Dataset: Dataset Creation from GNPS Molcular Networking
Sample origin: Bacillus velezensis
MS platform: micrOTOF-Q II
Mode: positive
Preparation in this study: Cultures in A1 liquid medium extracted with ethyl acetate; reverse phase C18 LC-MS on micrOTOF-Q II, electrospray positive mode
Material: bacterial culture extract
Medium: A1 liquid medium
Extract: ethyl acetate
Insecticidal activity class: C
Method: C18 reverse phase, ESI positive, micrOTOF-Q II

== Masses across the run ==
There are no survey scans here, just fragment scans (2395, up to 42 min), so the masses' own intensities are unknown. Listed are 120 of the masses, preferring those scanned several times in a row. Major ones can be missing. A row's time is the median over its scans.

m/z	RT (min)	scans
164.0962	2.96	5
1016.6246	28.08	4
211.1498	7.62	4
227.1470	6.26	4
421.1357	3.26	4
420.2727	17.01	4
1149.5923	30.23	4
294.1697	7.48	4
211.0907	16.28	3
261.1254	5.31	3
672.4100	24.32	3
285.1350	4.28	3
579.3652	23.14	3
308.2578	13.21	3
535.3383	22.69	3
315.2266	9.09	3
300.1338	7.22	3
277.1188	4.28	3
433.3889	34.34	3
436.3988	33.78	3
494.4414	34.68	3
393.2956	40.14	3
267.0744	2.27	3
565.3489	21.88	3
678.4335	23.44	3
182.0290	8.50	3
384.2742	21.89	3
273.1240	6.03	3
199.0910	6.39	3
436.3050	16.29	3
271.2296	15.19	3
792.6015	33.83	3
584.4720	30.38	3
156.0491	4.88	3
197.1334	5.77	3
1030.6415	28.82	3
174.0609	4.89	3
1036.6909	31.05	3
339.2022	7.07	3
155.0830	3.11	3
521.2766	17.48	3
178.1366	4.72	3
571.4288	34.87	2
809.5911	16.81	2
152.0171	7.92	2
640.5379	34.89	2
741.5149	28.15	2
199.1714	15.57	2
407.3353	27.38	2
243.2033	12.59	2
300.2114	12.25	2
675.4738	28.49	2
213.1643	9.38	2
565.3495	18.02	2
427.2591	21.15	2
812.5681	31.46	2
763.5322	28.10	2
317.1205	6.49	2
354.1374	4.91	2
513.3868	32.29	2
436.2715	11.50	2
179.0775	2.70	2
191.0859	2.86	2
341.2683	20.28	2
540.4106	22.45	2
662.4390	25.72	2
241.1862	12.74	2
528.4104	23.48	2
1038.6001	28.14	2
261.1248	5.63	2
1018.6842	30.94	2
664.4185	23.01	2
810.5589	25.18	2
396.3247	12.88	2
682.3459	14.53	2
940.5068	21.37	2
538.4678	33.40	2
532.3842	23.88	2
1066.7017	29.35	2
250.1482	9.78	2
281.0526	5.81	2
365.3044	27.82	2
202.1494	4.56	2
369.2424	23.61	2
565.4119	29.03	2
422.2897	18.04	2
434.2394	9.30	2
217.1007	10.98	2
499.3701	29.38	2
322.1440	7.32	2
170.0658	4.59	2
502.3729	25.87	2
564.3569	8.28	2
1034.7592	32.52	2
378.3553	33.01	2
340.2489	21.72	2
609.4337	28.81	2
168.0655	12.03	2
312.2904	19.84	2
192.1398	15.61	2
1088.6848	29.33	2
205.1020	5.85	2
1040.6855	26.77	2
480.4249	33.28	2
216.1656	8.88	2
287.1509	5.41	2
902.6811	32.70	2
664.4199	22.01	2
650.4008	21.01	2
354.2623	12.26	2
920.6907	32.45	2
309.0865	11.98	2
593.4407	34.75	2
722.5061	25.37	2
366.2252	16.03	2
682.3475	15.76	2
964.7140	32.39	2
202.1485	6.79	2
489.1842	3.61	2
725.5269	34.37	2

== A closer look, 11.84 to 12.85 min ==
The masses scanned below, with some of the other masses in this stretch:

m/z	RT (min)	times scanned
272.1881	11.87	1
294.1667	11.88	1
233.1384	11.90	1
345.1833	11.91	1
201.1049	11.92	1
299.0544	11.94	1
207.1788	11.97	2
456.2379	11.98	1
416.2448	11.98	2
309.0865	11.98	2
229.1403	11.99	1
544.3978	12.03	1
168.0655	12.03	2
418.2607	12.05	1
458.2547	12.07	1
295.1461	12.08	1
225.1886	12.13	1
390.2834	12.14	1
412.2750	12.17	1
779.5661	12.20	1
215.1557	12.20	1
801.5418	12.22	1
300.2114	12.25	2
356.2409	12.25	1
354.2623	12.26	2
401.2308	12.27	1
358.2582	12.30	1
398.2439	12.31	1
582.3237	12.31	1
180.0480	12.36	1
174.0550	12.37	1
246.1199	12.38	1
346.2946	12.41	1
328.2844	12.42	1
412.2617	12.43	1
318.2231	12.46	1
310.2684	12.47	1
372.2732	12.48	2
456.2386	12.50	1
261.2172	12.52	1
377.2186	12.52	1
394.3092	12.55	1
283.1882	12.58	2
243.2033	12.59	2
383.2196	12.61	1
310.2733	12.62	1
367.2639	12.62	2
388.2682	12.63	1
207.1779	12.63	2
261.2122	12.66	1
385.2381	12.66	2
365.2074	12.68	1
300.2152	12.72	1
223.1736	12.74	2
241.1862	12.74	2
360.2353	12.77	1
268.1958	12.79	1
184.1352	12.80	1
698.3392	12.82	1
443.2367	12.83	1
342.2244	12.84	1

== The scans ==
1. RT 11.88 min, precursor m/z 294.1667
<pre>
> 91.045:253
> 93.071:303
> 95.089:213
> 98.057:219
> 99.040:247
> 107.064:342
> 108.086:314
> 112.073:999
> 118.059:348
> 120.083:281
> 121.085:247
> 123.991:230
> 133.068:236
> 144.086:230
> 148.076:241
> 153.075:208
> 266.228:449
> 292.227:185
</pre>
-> Low-mass fragments fit 121.085 C5H13O3+, 93.071 C7H9+. No confident formula. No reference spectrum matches.

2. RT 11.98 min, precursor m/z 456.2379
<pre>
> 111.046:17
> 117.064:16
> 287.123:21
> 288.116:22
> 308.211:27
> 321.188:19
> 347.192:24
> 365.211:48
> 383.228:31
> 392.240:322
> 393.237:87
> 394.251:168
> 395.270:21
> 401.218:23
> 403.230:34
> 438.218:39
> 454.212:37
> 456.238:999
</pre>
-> Low-mass fragments fit 117.064 C4H9N2O2+. Formula candidates: C19H39NO9P+, score 0.23. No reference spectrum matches.

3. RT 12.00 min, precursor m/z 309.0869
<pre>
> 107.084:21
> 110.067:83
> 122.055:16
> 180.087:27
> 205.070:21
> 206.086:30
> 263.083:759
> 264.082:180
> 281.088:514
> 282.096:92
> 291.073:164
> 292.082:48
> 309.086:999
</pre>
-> [M+H]+ of C17H12N2O4, probably Flazin, O=C(O)c1cc2c([nH]c3ccccc32)c(-c2ccc(CO)o2)n1. Confidence 0.73.
Assigned peaks:
309.086 C17H13N2O4+ precursor
291.073 C17H11N2O3+ loss of H2O
281.088 C16H13N2O3+ loss of CO
263.083 C16H11N2O2+ loss of CH2O2
Candidates for C17H12N2O4 [M+H]+, with the chance of each:
Flazin, O=C(O)c1cc2c([nH]c3ccccc32)c(-c2ccc(CO)o2)n1, p=73%
none of these, p=27%

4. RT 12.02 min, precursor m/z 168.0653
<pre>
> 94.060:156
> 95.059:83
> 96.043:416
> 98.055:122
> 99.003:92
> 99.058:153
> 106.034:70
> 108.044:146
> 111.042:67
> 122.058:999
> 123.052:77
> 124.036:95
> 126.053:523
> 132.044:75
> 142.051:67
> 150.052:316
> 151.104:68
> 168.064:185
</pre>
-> Ion formula probably C8H10NO3+. Confidence 0.53.
Assigned peaks:
168.064 C8H10NO3+ precursor
150.052 C8H8NO2+ loss of H2O
132.044 C8H6NO+ loss of 2 H2O
126.053 C6H8NO2+ loss of C2H2O
122.058 C7H8NO+ loss of CH2O2
111.042 C6H7O2+ loss of C2H3NO
108.044 C6H6NO+ loss of C2H4O2
96.043 C5H6NO+ loss of C3H4O2

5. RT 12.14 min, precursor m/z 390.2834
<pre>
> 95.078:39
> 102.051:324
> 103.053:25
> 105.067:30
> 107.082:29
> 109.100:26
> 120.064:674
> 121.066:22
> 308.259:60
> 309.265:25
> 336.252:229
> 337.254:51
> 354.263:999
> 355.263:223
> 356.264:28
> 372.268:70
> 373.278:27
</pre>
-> C20H40NO6+; most likely C20H39NO6 as [M+H]+. No structure assigned. Confidence 0.99.
Assigned peaks:
372.268 C20H38NO5+ loss of H2O
354.263 C20H36NO4+ loss of 2 H2O
336.252 C20H34NO3+ loss of 3 H2O
308.259 C19H34NO2+
120.064 C4H10NO3+
Candidates for C20H39NO6 [M+H]+, with the chance of each:
CC(O)C(NC(=O)CCCCCCCC(O)CCCCCCCO)C(=O)O (in silico), p=6%
CC(O)C(NC(=O)CCCCCCCCC(O)CCCCCCO)C(=O)O (in silico), p=4%
CCCCCCC(O)C(O)CCCCCCCC(=O)NC(C(=O)O)C(C)O (in silico), p=4%
none of these, p=86%

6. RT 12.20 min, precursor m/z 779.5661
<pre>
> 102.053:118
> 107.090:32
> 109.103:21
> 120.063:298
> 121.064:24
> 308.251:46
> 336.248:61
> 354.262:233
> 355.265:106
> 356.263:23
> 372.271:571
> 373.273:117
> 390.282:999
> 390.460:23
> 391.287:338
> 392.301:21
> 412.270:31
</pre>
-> Ion formula probably C40H79N2O12+. Another ion of the same compound would help confirm this. Confidence 0.72.
Assigned peaks:
390.282 C20H40NO6+
354.262 C20H36NO4+
102.053 C4H8NO2+

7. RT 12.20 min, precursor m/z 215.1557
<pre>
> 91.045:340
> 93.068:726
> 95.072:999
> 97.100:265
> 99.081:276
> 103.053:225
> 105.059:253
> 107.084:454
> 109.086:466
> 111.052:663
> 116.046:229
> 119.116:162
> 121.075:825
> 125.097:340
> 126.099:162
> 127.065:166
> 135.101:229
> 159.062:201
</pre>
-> Low-mass fragments fit 97.100 C7H13+. Formula candidates: C14H19N2+, score 0.34. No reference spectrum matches.

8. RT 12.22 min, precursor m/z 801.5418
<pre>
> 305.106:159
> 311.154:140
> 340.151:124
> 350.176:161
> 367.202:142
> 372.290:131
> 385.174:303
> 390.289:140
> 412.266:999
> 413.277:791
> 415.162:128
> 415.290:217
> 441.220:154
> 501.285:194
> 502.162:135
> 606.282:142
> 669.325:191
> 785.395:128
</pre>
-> Comes out with scan 5, and the two masses fit one molecule, C20H39NO6, as [M+H]+ there and [2M+Na]+ here. So this ion is probably C40H78N2NaO12+.
Assigned peaks:
501.285 C22H45O12+
441.220 C19H34N2NaO8+

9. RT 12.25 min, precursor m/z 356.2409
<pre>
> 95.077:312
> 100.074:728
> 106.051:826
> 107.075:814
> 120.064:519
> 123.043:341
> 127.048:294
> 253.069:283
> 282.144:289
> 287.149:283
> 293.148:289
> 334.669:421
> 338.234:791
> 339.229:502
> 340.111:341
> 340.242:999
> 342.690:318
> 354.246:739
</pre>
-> Low-mass fragments fit 120.064 C4H10NO3+. No confident formula. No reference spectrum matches.

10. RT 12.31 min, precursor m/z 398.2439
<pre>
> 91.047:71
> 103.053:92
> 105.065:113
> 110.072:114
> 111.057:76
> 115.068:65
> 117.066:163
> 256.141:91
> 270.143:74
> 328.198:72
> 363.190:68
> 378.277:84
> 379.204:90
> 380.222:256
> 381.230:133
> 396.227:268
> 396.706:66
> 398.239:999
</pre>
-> Low-mass fragments fit 111.057 C5H7N2O+. No confident formula. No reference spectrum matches.

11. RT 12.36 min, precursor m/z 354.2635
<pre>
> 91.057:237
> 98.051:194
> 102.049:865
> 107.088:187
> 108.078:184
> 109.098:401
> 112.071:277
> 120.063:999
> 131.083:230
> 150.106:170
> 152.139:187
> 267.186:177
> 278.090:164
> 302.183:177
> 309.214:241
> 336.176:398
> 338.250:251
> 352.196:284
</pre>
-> Ion formula probably C20H36NO4+. Another ion of the same compound would help confirm this. Much of the strong signal is not assigned to this ion.

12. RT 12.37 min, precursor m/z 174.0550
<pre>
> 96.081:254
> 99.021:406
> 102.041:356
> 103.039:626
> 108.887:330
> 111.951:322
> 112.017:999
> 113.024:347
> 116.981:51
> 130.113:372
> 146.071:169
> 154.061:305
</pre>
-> Low-mass fragments fit 113.024 C5H5O3+, 96.081 C6H10N+. No confident formula. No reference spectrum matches.

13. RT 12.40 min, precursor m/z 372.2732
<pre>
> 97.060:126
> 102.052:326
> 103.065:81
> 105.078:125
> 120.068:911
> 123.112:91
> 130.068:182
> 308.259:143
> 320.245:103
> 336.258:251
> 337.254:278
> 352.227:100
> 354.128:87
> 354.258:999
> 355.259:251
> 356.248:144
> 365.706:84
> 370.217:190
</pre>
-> C20H38NO5+; most likely C20H37NO5 as [M+H]+. No structure assigned. Much of the strong signal is not assigned to this ion.

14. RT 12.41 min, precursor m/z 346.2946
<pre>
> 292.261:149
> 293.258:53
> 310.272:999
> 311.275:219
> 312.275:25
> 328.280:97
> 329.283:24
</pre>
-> C19H40NO4+; most likely C19H39NO4 as [M+H]+. No structure assigned. Confidence 0.93.
Assigned peaks:
328.280 C19H38NO3+ loss of H2O
310.272 C19H36NO2+ loss of 2 H2O
292.261 C19H34NO+ loss of 3 H2O

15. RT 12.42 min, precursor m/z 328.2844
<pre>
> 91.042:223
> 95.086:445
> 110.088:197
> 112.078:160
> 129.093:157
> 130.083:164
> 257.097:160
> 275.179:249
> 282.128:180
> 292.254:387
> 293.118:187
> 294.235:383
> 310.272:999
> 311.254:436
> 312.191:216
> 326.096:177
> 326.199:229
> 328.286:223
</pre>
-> Ion formula C19H38NO3+; adduct and structure open. Much of the strong signal is not assigned to this ion.

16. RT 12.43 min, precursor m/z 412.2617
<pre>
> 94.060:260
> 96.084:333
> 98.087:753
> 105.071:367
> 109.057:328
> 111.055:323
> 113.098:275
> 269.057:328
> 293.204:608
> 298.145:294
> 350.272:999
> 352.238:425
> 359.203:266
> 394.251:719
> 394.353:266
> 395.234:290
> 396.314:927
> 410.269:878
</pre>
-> Losses from the precursor: NH3 to 395.234, H2O to 394.251, C2H4O2 to 352.238. No confident formula. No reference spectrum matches.

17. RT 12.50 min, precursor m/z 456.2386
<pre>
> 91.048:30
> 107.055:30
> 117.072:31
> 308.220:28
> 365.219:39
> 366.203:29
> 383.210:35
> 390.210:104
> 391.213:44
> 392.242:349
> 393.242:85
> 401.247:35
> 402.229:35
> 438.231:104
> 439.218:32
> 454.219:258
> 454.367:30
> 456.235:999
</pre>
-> Formula candidates: C23H38NO6S+, score 0.15. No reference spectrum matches.

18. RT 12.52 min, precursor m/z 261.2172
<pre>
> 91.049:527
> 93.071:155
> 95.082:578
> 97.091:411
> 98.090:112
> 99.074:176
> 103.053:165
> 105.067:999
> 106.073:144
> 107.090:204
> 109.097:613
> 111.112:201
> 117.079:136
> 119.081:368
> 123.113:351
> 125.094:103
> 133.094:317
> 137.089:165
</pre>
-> No confident formula. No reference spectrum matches.

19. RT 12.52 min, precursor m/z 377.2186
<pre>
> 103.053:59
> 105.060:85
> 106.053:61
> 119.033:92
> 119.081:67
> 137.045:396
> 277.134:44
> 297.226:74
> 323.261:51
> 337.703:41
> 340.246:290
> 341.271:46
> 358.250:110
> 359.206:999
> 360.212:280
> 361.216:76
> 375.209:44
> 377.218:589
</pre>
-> Losses from the precursor: H2O to 359.206. Formula candidates: C17H34N2O5P+, score 0.29. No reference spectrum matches.

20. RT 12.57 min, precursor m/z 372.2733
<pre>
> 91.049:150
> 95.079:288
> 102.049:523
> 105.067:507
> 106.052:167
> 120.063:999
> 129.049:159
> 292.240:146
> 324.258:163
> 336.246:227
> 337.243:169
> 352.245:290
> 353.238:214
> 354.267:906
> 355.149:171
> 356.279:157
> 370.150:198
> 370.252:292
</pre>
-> Ion formula probably C20H38NO5+. This scan alone may not settle the call. Much of the strong signal is not assigned to this ion.

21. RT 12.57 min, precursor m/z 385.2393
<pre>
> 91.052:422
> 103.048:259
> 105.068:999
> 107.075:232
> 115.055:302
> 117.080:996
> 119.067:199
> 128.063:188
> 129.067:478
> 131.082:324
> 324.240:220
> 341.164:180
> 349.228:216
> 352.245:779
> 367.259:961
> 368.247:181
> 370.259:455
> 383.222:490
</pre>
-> Ion formula probably C24H33O4+. This scan alone may not settle the call. Much of the strong signal is not assigned to this ion.

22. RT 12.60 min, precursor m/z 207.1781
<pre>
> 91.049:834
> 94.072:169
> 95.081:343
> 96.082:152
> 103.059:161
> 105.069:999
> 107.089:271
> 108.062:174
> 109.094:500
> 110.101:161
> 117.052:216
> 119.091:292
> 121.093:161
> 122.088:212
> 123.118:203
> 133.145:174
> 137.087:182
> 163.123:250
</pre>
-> No confident formula. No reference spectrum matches.

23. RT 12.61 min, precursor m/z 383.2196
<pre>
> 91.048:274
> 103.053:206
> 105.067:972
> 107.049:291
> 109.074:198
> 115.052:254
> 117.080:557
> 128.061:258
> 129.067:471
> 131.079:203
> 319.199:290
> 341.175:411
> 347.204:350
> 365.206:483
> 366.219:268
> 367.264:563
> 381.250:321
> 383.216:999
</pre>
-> Losses from the precursor: H2O to 365.206, CH2O2 + H2O to 319.199. Low-mass fragments fit 131.079 C5H11N2O2+. No confident formula. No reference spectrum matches.

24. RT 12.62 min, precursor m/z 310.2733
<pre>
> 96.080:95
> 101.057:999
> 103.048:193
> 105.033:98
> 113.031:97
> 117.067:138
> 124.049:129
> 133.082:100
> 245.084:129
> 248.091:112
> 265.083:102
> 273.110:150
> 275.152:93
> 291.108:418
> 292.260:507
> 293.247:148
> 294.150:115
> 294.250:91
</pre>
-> Ion formula probably C19H36NO2+. Much of the strong signal is not assigned to this ion.

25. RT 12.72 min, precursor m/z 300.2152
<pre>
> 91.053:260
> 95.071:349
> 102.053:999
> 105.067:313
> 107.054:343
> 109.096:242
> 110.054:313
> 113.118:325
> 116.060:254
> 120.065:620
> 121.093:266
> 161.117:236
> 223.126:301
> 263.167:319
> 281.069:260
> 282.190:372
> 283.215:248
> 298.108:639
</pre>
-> Low-mass fragments fit 102.053 C4H8NO2+. No confident formula. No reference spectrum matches.

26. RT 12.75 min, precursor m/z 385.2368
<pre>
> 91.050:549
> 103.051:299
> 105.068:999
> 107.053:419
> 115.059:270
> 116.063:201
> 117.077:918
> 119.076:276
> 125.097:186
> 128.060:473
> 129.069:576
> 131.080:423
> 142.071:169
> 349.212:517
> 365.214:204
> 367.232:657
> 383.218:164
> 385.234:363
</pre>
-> Ion formula probably C24H33O4+. Much of the strong signal is not assigned to this ion.

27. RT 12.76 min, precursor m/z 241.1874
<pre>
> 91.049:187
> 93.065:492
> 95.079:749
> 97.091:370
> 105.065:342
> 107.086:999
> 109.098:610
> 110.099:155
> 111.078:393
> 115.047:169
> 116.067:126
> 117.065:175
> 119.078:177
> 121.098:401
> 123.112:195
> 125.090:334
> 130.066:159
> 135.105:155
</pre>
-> No confident formula. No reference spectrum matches.

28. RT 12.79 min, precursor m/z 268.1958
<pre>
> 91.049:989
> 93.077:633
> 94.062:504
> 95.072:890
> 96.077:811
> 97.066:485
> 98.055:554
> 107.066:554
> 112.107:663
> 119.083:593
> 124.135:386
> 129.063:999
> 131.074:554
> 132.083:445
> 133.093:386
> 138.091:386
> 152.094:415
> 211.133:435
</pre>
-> No confident formula. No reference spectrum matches.

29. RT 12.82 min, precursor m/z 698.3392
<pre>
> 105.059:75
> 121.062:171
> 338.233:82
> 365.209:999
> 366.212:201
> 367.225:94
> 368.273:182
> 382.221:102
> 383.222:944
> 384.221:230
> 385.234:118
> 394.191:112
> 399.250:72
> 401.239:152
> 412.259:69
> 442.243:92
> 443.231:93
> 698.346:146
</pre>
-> Ion formula probably C34H52NO14+. Confidence 0.60.
Assigned peaks:
442.243 C22H36NO8+
401.239 C17H37O10+
399.250 C25H35O4+
385.234 C24H33O4+
384.221 C16H34NO9+
382.221 C20H32NO6+
368.273 C21H38NO4+
367.225 C24H31O3+
365.209 C24H29O3+
338.233 C19H32NO4+

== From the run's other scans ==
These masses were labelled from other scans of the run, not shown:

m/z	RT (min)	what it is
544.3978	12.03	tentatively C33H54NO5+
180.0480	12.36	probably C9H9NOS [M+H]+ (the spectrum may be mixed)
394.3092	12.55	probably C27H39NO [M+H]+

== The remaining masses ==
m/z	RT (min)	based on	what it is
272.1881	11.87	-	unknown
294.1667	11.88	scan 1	unknown
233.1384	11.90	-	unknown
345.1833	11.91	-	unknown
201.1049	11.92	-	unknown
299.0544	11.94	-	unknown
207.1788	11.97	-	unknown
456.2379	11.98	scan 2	unknown
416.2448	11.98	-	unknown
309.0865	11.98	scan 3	likely Flazin, C17H12N2O4 [M+H]+
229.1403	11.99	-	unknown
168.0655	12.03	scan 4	tentatively C8H10NO3+
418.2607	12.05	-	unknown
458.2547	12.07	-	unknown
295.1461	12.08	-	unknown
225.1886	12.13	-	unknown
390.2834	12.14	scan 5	probably C20H39NO6 [M+H]+
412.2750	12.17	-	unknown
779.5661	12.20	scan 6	tentatively C40H79N2O12+
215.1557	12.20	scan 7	unknown
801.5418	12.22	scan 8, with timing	probably [2M+Na]+ of the molecule that gives 390.2834 (C20H39NO6)
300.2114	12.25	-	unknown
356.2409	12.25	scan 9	unknown
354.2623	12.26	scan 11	tentatively C20H36NO4+ (the spectrum may be mixed)
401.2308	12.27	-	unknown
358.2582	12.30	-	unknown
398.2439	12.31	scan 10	unknown
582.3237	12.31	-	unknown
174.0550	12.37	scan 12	unknown
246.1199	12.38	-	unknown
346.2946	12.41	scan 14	probably C19H39NO4 [M+H]+
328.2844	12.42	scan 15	probably C19H38NO3+ (the spectrum may be mixed)
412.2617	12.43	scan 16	unknown
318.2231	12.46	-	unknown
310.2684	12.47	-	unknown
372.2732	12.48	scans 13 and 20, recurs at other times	probably C20H37NO5 [M+H]+ (the spectrum may be mixed) (perhaps background, or a peak's tail)
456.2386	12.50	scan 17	unknown
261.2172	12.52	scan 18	unknown
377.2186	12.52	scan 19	unknown
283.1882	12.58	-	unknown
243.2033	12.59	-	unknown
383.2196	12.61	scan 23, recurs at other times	unknown (perhaps background, or a peak's tail)
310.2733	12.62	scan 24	tentatively C19H36NO2+ (the spectrum may be mixed)
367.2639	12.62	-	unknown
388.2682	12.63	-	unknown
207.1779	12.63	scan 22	unknown
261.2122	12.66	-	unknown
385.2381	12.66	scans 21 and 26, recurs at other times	tentatively C24H33O4+ (the spectrum may be mixed) (perhaps background, or a peak's tail)
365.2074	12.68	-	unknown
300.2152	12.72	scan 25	unknown
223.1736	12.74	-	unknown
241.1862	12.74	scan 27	unknown
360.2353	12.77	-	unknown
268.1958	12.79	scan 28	unknown
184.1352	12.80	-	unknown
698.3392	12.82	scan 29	tentatively C34H52NO14+
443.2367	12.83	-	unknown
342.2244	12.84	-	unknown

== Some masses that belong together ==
- At 12.14 min, 2 masses probably come from one molecule, C20H39NO6: 390.2834 [M+H]+ and 801.5418 [2M+Na]+.